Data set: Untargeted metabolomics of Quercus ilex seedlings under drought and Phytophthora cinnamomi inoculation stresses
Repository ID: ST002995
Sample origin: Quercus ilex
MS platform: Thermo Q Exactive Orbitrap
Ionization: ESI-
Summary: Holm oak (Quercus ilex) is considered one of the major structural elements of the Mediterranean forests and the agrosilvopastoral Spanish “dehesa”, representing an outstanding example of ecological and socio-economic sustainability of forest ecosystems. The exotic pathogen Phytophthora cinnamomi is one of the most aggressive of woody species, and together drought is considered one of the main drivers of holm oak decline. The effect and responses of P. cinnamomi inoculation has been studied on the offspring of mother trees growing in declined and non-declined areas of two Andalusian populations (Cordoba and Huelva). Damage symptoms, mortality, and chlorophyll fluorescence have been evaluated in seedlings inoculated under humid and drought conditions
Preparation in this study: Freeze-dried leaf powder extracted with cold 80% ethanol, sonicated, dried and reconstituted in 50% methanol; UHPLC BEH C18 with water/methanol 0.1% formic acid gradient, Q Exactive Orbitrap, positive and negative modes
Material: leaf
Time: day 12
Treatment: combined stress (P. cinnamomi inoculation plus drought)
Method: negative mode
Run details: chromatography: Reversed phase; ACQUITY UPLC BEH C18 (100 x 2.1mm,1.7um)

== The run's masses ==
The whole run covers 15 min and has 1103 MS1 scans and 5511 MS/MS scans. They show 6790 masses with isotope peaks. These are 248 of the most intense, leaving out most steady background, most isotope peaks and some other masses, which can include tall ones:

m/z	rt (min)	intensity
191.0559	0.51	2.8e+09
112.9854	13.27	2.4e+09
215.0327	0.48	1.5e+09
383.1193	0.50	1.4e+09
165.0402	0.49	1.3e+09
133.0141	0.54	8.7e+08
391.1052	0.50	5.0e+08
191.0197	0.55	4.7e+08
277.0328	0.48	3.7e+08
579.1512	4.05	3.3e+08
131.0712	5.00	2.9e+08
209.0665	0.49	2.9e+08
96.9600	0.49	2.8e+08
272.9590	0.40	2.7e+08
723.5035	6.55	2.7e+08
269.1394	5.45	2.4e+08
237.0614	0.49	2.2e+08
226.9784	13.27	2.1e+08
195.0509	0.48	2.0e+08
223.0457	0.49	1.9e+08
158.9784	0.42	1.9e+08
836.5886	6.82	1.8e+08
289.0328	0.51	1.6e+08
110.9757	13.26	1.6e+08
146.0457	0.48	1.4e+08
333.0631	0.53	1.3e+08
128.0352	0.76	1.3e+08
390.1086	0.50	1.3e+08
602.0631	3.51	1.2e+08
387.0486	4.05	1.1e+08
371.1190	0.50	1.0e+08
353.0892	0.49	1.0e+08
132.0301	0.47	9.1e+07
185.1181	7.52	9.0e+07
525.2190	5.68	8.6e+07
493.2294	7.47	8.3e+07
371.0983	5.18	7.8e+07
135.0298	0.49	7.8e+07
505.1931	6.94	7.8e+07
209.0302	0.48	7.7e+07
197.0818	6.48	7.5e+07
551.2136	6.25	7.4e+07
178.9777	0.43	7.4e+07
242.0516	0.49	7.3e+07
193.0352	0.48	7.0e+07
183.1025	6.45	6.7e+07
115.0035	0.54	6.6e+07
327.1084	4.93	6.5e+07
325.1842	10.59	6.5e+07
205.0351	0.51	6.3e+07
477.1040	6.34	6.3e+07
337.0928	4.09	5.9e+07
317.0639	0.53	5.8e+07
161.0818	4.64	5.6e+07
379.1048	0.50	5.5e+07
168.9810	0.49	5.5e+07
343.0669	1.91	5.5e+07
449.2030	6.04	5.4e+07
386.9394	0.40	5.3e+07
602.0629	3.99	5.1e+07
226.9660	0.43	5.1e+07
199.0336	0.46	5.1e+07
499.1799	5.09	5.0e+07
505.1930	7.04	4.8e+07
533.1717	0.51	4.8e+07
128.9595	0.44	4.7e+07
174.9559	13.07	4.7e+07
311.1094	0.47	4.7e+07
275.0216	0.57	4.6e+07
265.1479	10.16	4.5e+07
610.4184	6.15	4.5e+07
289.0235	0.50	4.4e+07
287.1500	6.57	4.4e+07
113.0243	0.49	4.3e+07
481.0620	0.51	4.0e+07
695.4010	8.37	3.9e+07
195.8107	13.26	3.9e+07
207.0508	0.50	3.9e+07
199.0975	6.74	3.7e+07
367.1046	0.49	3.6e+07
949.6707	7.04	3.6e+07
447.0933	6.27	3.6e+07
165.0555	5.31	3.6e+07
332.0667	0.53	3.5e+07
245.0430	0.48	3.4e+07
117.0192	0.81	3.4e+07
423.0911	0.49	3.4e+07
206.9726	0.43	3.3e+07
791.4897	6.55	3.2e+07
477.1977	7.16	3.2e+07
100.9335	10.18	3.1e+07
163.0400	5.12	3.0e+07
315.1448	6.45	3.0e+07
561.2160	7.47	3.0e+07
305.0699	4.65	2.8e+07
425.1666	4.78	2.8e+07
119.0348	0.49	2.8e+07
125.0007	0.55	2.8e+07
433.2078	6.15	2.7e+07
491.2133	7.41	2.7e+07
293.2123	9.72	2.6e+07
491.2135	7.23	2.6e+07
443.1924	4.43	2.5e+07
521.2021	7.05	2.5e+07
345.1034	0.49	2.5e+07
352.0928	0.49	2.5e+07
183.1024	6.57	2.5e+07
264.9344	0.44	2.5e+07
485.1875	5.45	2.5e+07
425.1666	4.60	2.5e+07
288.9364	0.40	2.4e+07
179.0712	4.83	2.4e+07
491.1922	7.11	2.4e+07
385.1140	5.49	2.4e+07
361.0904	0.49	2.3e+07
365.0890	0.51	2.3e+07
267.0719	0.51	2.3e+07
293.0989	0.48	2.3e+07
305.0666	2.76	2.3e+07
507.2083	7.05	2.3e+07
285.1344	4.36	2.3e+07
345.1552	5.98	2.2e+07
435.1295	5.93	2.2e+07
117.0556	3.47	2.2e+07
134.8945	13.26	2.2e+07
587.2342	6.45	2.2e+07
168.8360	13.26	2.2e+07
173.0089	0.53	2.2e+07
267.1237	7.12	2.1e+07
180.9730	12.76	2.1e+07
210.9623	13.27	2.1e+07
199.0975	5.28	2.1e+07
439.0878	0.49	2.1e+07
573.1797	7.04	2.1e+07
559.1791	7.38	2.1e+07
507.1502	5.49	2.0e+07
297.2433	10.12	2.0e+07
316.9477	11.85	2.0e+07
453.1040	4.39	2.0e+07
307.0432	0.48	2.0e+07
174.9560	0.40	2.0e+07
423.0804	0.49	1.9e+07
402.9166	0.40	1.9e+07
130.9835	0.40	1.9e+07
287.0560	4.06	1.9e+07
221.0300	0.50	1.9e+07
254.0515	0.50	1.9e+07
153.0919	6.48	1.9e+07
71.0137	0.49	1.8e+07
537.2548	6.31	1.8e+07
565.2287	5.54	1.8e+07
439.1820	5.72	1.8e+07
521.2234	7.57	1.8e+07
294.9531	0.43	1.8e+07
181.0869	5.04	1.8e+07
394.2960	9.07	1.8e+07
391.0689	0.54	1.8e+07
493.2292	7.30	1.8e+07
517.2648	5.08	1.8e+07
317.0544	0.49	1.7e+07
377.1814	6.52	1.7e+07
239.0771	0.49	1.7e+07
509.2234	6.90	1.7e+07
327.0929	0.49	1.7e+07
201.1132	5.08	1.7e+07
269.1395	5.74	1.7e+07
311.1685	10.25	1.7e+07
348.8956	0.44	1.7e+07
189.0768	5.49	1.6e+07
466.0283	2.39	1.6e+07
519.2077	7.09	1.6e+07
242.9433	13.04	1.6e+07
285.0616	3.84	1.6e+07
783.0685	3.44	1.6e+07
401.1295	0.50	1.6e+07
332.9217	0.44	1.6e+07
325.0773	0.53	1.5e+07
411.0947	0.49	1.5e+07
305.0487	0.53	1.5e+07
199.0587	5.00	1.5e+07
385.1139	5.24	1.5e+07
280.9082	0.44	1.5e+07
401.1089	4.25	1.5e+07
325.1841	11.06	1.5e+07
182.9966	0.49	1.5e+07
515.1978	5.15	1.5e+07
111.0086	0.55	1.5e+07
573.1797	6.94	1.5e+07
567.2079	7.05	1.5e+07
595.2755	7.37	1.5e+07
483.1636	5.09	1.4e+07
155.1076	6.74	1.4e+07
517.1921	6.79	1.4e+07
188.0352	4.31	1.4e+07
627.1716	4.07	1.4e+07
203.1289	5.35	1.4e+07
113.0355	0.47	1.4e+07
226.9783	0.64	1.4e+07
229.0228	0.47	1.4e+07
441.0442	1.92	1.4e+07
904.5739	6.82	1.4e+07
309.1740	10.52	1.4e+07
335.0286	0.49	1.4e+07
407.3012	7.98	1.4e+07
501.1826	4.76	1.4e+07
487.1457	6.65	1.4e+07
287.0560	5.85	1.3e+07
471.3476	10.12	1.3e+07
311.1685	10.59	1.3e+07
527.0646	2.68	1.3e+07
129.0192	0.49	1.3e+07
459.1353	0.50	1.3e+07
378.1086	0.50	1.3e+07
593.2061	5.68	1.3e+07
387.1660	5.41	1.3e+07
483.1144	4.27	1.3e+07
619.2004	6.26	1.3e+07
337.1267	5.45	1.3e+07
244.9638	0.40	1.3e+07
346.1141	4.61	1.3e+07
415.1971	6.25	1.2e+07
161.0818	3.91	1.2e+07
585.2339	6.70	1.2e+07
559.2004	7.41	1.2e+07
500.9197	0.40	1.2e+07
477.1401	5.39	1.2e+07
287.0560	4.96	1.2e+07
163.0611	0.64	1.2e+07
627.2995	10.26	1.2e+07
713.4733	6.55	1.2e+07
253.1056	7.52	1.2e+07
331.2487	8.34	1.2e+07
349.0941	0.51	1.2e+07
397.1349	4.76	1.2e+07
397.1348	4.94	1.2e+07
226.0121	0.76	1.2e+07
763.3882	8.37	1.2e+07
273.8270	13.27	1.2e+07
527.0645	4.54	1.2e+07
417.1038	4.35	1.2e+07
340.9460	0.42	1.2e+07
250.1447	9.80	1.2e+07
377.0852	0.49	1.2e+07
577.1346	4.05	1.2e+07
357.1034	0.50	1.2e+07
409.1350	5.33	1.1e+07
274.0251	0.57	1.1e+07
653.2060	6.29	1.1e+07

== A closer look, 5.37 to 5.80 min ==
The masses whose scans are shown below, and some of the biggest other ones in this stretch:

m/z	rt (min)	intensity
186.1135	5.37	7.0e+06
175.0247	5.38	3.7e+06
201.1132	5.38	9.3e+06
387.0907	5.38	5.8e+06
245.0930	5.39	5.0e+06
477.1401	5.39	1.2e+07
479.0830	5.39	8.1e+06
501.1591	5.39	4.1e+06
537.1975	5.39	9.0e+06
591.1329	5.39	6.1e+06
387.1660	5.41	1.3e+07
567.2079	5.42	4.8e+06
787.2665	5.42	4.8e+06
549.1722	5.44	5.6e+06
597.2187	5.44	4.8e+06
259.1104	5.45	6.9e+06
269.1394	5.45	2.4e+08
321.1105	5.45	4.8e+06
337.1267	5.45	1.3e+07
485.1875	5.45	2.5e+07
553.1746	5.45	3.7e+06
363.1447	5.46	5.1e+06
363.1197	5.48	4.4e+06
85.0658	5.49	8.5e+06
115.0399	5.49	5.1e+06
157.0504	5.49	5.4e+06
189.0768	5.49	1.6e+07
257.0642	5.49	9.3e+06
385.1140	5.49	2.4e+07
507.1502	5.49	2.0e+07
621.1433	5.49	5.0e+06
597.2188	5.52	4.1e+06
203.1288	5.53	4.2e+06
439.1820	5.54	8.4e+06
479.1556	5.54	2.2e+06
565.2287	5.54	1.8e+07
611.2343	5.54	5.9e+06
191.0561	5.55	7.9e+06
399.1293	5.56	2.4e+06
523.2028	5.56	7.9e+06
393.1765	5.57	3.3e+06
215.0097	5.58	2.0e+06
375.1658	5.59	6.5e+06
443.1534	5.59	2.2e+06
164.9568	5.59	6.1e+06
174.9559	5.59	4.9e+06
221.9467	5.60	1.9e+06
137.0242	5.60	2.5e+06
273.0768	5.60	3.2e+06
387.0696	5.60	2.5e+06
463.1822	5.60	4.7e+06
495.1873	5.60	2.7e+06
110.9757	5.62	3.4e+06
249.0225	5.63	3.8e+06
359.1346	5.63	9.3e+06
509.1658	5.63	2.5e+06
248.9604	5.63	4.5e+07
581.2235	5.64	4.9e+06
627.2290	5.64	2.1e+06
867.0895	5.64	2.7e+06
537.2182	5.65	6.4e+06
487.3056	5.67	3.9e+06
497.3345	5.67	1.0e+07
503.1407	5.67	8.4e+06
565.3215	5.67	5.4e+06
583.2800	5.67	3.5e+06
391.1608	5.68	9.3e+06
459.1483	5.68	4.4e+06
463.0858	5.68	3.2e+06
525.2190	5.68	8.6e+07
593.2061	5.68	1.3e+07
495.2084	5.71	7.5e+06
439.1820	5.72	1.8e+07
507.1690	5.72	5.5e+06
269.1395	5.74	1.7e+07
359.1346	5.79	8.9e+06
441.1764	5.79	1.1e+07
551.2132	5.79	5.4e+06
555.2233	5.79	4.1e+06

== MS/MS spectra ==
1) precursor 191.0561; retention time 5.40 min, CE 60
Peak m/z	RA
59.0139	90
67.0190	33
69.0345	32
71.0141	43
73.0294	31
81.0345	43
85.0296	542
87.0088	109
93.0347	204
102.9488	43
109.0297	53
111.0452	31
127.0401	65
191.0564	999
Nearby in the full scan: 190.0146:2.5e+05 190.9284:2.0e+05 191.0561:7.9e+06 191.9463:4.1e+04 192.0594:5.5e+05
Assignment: Level 2: Quinic acid | C7H12O6 | [M-H]- | O=C(O)C1(O)CC(O)C(O)C(O)C1

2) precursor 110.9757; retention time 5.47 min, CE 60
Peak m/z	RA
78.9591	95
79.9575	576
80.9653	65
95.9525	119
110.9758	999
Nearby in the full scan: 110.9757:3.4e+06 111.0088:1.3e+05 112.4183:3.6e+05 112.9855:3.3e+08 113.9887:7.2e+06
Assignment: Precursor loses CH2O to 80.9653. [M-H]- of CH4O4S, probably Methyl bisulfate, COS(=O)(=O)O. Estimated probability 0.81.
Candidates for CH4O4S [M-H]-, with the chance of each: Methyl bisulfate, COS(=O)(=O)O, p=81% | other, p=19%

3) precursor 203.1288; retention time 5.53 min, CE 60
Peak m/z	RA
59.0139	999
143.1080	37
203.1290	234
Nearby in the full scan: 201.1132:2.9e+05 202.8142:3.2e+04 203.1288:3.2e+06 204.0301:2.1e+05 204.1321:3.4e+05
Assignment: The ion is C10H19O4-. Estimated probability 1.00.

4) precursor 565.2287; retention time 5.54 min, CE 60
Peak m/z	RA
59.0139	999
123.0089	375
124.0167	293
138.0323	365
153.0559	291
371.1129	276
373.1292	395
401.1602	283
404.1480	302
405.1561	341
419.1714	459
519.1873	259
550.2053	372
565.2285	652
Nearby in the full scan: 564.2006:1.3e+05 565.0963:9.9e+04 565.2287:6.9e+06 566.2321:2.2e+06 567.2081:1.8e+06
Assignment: The ion is C28H37O12-. Estimated probability 1.00.

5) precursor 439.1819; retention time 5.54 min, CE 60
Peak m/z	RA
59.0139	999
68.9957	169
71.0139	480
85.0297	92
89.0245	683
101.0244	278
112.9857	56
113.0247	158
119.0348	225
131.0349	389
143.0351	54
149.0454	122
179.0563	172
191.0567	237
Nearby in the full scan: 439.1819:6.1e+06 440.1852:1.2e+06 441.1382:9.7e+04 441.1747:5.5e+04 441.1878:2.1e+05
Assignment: The ion is C18H31O12-. Estimated probability 1.00.

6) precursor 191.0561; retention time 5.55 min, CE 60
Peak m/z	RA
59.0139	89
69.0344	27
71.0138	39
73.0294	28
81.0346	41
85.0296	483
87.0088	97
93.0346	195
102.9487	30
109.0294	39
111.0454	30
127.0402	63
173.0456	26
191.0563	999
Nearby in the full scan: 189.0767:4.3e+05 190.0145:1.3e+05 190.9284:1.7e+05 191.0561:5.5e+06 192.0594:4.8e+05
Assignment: [M-H]-, C7H12O6, O=C(O)C1(O)CC(O)C(O)C(O)C1, Quinic acid [level 2]

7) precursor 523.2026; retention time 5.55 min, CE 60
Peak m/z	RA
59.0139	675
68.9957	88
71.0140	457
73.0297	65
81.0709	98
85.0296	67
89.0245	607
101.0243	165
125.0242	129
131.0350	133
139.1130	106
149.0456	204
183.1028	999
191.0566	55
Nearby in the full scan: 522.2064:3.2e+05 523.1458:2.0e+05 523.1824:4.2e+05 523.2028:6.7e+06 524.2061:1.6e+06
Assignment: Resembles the [M+HCOO]- spectrum of a known compound (CC(CCc1ccc(O)cc1)OC1OC(COC2OCC(O)(CO)C2O)C(O)C(O)C1O, m/z 505.1927); the precursor differs by +H2O. That gives C22H35O14-. Treat the relationship as a lead only.

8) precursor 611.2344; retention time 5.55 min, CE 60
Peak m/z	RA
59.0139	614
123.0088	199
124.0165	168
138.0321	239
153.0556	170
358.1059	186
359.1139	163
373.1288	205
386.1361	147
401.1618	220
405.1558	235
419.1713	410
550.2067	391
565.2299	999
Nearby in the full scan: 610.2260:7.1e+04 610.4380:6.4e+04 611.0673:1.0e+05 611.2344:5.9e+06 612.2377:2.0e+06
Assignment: The ion is C29H39O14-. Estimated probability 1.00.

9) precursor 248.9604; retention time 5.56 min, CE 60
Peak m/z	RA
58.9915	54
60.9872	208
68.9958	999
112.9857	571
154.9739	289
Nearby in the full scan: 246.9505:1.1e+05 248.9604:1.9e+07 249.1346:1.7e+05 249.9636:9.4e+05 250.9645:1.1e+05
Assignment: The ion is C4F6NaO4-. This ion alone may not settle the call. Estimated probability 0.96.

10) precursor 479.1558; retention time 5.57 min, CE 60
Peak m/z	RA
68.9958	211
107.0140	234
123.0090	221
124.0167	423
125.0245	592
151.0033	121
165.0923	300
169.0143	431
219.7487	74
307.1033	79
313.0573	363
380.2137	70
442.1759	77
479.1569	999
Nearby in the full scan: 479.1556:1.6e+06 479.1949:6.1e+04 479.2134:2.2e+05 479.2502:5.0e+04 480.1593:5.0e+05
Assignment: Ion formula probably C23H27O11-. Estimated probability 0.89.

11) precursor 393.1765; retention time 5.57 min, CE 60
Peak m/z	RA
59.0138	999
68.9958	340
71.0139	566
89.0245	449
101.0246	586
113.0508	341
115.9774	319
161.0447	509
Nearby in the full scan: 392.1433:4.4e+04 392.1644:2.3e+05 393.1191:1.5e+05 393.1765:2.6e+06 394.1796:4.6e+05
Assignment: The ion is C17H29O10-. Estimated probability 0.92.

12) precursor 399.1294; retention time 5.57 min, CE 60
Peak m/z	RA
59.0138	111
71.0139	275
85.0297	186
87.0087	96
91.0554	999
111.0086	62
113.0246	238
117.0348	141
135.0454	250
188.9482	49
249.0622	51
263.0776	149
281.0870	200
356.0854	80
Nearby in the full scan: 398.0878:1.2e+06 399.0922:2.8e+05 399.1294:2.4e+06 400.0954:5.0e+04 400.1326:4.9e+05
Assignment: Ion C18H23O10-, likely [M-H]- of C18H24O10; structure open. Estimated probability 0.85.

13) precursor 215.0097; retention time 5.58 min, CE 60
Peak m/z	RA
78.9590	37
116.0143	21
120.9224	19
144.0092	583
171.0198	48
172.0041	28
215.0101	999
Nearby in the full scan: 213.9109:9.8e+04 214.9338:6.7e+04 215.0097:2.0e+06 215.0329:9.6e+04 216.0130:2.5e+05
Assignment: Ion C10H3N2O4-, likely [M-H]- of C10H4N2O4; structure open. Estimated probability 0.99.
Candidates for C10H4N2O4 [M-H]-, with the chance of each: pyrrolo[3,4-f]isoindole-1,3,5,7-tetrone, O=c1[nH]c(=O)c2cc3c(=O)[nH]c(=O)c3cc12, p=49% | pyrrolo[3,4-e]isoindole-1,3,6,8-tetrone, O=c1[nH]c(=O)c2c1ccc1c(=O)[nH]c(=O)c12, p=11% | 3,5-diiminofuro[3,4-f][2]benzofuran-1,7-dione, N=c1oc(=O)c2cc3c(=O)oc(=N)c3cc12, p=4% | other, p=36%

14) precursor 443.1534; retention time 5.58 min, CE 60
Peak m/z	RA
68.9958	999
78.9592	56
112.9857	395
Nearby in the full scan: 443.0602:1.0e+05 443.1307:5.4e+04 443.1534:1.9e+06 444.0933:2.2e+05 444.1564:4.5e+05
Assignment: Ion formula probably C18H28NaO11-. This ion alone may not settle the call. Estimated probability 0.55.

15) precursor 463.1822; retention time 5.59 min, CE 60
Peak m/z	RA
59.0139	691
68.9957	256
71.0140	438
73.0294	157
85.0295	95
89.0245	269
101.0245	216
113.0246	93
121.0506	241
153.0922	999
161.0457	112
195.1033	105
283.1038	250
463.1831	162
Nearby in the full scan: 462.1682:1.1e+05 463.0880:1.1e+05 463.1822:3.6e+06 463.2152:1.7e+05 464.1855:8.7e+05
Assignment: The ion is C20H31O12-. Estimated probability 0.98.

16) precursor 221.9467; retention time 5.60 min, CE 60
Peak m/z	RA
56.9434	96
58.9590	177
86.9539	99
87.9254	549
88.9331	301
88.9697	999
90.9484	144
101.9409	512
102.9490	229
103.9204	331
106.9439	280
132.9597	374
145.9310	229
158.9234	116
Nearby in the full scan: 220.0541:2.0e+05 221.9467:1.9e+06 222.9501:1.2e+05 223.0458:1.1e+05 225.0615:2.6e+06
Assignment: Reads as inorganic or metal-containing ion. Estimated probability 0.80.

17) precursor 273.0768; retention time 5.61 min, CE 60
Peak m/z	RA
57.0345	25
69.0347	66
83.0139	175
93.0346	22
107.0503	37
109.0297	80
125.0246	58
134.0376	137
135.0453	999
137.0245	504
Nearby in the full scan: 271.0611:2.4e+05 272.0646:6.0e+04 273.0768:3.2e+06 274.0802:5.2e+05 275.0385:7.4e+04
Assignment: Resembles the [M-H]- spectrum of Blumeatin (COc1cc(O)c2c(c1)OC(c1cc(O)cc(O)c1)CC2=O, m/z 301.0718); the precursor differs by -CO. Formula C15H14O5, [M-H]-. The link is tentative.

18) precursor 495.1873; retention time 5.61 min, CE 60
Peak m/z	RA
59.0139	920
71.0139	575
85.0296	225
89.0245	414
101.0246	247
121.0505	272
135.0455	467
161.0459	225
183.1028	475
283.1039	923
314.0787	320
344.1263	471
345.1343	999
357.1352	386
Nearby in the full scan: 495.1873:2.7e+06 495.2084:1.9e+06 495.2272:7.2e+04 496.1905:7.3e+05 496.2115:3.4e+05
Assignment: Ion formula probably C24H31O11-. Estimated probability 0.83.

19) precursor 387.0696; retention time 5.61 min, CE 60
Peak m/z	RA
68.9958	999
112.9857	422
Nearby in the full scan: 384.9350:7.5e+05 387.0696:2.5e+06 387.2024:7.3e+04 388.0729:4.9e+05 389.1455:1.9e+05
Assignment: Appears at about the same time as scan 17, and the two masses fit one molecule, C15H14O5, as [M-H]- there and [M+CF3COO]- here. That would make the ion C17H14F3O7-.

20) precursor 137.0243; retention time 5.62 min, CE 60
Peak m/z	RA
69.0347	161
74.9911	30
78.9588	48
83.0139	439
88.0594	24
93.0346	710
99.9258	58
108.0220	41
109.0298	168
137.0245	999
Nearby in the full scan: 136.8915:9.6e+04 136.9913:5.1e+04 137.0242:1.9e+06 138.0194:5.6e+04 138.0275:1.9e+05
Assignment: The ion is C7H5O3-. Possibly formed in the source. Estimated probability 1.00.

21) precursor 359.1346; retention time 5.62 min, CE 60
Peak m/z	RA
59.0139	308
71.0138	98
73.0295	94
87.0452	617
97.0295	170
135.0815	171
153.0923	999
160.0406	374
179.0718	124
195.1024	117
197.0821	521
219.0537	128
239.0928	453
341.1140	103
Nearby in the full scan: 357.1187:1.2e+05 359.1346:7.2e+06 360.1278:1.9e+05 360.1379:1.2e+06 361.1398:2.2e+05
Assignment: Ion C16H23O9-, likely [M-H]- of C16H24O9; structure open. Estimated probability 0.98.

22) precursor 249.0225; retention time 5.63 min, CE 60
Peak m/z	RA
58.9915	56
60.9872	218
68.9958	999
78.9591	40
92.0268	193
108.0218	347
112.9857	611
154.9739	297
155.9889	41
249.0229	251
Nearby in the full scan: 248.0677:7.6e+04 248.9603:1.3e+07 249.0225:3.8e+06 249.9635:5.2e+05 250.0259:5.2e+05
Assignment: The ion is C12H9O4S-. Much of the strong signal is not assigned to this ion. The spectrum may be mixed.

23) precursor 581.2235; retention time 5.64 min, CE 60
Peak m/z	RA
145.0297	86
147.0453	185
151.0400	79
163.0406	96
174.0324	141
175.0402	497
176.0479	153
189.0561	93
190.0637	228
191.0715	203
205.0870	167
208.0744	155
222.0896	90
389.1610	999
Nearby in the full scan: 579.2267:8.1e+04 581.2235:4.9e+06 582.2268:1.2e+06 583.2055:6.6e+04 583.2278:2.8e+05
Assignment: [M-H]- of C28H38O13; a weak lead is Tortoside B (Manglieside E), COc1cc(C2OCC(Cc3cc(OC)c(OC4OC(CO)C(O)C(O)C4O)c(OC)c3)C2CO)cc(OC)c1O or something close to it. Estimated probability 0.51.

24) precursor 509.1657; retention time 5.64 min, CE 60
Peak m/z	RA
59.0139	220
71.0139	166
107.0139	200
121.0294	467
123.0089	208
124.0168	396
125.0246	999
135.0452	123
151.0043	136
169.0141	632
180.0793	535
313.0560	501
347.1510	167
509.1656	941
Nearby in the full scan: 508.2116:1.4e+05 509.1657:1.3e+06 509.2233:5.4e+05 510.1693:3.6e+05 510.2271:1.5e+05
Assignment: Ion C24H29O12-, likely [M-H]- of C24H30O12; structure open. Estimated probability 0.98.

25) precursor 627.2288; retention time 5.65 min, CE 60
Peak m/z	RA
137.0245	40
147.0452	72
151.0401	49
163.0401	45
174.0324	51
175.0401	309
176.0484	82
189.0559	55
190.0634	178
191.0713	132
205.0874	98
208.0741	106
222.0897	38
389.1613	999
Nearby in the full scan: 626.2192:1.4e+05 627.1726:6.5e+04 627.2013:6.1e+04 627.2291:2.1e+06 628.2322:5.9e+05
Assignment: Appears at about the same time as scan 23, and together they fit one molecule, C28H38O13, as [M-H]- there and [M+HCOO]- here. So this ion is probably C29H39O15-.

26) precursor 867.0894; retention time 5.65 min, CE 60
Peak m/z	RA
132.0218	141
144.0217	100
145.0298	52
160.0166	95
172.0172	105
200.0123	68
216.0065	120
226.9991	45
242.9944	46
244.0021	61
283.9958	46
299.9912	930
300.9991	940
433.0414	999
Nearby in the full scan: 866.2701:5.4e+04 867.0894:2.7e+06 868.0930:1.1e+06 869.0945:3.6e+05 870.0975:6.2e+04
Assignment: The ion is C38H27O24-. Estimated probability 0.98.

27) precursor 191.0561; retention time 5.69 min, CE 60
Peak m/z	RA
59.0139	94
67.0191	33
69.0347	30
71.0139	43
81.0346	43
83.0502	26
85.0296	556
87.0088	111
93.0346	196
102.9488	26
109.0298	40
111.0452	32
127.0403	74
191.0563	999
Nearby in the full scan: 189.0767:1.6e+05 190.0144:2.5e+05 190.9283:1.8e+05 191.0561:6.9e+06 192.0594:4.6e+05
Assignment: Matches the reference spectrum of Quinic acid. Formula C7H12O6, ion [M-H]-, structure O=C(O)C1(O)CC(O)C(O)C(O)C1.

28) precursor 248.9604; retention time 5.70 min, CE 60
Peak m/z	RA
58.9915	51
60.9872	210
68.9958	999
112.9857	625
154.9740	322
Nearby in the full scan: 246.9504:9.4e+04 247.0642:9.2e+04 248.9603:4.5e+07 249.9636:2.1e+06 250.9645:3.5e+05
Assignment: The ion is C4F6NaO4-. This ion alone may not settle the call. Estimated probability 0.96.

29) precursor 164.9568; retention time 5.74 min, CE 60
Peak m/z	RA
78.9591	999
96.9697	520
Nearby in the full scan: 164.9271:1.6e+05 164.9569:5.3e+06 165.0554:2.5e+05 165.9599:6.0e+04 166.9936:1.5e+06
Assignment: [M+Na-2H]- of CH5O6P; a weak lead is dihydroxymethyl dihydrogen phosphate, O=P(O)(O)OC(O)O or something close to it. This ion alone may not settle the call. Estimated probability 0.50.

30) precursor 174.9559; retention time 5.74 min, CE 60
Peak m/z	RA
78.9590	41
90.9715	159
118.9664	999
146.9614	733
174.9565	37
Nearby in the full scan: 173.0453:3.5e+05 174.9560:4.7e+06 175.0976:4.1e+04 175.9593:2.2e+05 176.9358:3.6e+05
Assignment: Probably not a sample metabolite as such: calcium adduct ion, CaC3H3O6-. Estimated probability 0.89.

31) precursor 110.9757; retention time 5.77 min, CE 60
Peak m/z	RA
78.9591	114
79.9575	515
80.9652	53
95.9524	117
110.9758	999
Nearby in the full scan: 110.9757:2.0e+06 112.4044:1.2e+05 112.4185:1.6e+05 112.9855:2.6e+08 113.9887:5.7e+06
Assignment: Probably not a sample metabolite as such: magnesium adduct ion, MgC3H3OS-. Estimated probability 0.68.

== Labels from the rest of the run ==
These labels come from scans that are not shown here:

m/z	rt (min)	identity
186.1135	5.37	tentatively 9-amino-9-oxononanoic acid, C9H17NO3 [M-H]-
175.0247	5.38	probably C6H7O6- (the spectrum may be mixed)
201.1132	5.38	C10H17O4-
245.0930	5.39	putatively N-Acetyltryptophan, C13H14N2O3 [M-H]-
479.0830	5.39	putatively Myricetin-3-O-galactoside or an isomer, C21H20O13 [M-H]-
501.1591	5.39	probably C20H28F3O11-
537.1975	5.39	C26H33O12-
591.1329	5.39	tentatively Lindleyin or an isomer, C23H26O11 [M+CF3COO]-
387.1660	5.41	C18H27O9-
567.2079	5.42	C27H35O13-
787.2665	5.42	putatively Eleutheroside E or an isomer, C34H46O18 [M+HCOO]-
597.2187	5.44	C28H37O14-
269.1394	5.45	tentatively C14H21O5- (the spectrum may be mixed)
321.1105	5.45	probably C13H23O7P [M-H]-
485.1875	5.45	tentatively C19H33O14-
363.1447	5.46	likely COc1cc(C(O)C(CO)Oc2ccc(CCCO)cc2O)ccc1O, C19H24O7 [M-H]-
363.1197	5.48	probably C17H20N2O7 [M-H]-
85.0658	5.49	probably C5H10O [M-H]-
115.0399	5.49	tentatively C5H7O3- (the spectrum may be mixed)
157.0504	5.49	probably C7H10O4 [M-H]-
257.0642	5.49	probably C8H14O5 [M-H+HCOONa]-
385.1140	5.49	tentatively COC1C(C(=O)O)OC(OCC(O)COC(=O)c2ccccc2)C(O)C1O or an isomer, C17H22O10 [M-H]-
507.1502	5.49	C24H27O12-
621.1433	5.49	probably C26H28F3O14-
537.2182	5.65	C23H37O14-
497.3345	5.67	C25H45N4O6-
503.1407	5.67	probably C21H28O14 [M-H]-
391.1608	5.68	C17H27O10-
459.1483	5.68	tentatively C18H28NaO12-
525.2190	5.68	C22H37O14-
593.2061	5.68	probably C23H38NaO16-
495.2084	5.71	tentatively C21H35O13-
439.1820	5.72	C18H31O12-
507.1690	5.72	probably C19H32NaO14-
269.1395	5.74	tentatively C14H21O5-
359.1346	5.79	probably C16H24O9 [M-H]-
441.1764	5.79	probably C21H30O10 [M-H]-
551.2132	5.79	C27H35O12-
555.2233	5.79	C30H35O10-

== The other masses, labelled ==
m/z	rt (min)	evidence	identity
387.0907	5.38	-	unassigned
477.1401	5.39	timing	probably [M-H]- of the molecule that gives 591.1329 (tentatively Lindleyin or an isomer)
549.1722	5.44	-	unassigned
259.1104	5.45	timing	probably [M+Cl]- of the molecule that gives 269.1394 (tentatively C13H20O3)
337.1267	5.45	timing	probably [M+HCOO+HCOONa]- of the molecule that gives 269.1394 (tentatively C13H20O3)
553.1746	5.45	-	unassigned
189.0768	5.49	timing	probably [M-H]- of the molecule that gives 257.0642 (C8H14O5)
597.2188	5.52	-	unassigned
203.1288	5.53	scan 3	C10H19O4-
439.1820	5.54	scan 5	C18H31O12-
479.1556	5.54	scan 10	tentatively C23H27O11-
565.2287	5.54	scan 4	C28H37O12-
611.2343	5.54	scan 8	C29H39O14-
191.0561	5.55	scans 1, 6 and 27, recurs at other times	putatively Quinic acid, C7H12O6 [M-H]- (perhaps background, or a peak's tail)
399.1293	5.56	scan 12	probably C18H24O10 [M-H]-
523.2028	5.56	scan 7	C22H35O14-
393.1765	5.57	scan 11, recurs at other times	C17H29O10- (perhaps background, or a peak's tail)
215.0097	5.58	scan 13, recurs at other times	probably C10H4N2O4 [M-H]- (perhaps background, or a peak's tail)
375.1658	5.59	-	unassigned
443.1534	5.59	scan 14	tentatively C18H28NaO11-
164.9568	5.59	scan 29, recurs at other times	tentatively dihydroxymethyl dihydrogen phosphate or an isomer, CH5O6P [M+Na-2H]- (perhaps background, or a peak's tail)
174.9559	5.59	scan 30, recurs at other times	probably a calcium adduct ion (perhaps background, or a peak's tail)
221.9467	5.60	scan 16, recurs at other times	probably an inorganic or metal-containing ion (perhaps background, or a peak's tail)
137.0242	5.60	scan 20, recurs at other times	C7H5O3- (perhaps background, or a peak's tail)
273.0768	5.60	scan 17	probably C15H14O5 [M-H]-
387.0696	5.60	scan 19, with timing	probably [M+CF3COO]- of the molecule that gives 273.0768 (C15H14O5)
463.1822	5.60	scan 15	C20H31O12-
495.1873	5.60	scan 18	tentatively C24H31O11-
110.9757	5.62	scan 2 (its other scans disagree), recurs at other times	likely Methyl bisulfate, CH4O4S [M-H]- (perhaps background, or a peak's tail)
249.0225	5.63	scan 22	probably C12H9O4S- (the spectrum may be mixed)
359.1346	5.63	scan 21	probably C16H24O9 [M-H]-
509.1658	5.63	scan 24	probably C24H30O12 [M-H]-
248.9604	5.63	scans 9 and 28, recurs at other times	probably C4F6NaO4- (perhaps background, or a peak's tail)
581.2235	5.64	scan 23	tentatively Tortoside B (Manglieside E) or an isomer, C28H38O13 [M-H]-
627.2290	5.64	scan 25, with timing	probably [M+HCOO]- of the molecule that gives 581.2235 (tentatively Tortoside B (Manglieside E) or an isomer)
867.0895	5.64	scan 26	C38H27O24-
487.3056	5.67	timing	probably [M+Cl]- of the molecule that gives 497.3345 (C24H44N4O4)
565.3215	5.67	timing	probably [M+HCOO+HCOONa]- of the molecule that gives 497.3345 (C24H44N4O4)
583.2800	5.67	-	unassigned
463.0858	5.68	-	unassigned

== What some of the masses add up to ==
- At 5.39 min, 2 masses probably come from one molecule, tentatively Lindleyin or an isomer (C23H26O11): 591.1329 [M+CF3COO]- and 477.1401 [M-H]-.
- At 5.45 min, 3 masses probably come from one molecule, C13H20O3: 269.1394 [M+HCOO]-, 259.1104 [M+Cl]- and 337.1267 [M+HCOO+HCOONa]-.
- At 5.49 min, 2 masses probably come from one molecule, C8H14O5: 257.0642 [M-H+HCOONa]- and 189.0768 [M-H]-.
- At 5.60 min, 2 masses probably come from one molecule, C15H14O5: 273.0768 [M-H]- and 387.0696 [M+CF3COO]-.
- At 5.64 min, 2 masses probably come from one molecule, tentatively Tortoside B (Manglieside E) or an isomer (C28H38O13): 581.2235 [M-H]- and 627.2290 [M+HCOO]-.
- At 5.67 min, 3 masses probably come from one molecule, C24H44N4O4: 497.3345 [M+HCOO]-, 487.3056 [M+Cl]- and 565.3215 [M+HCOO+HCOONa]-.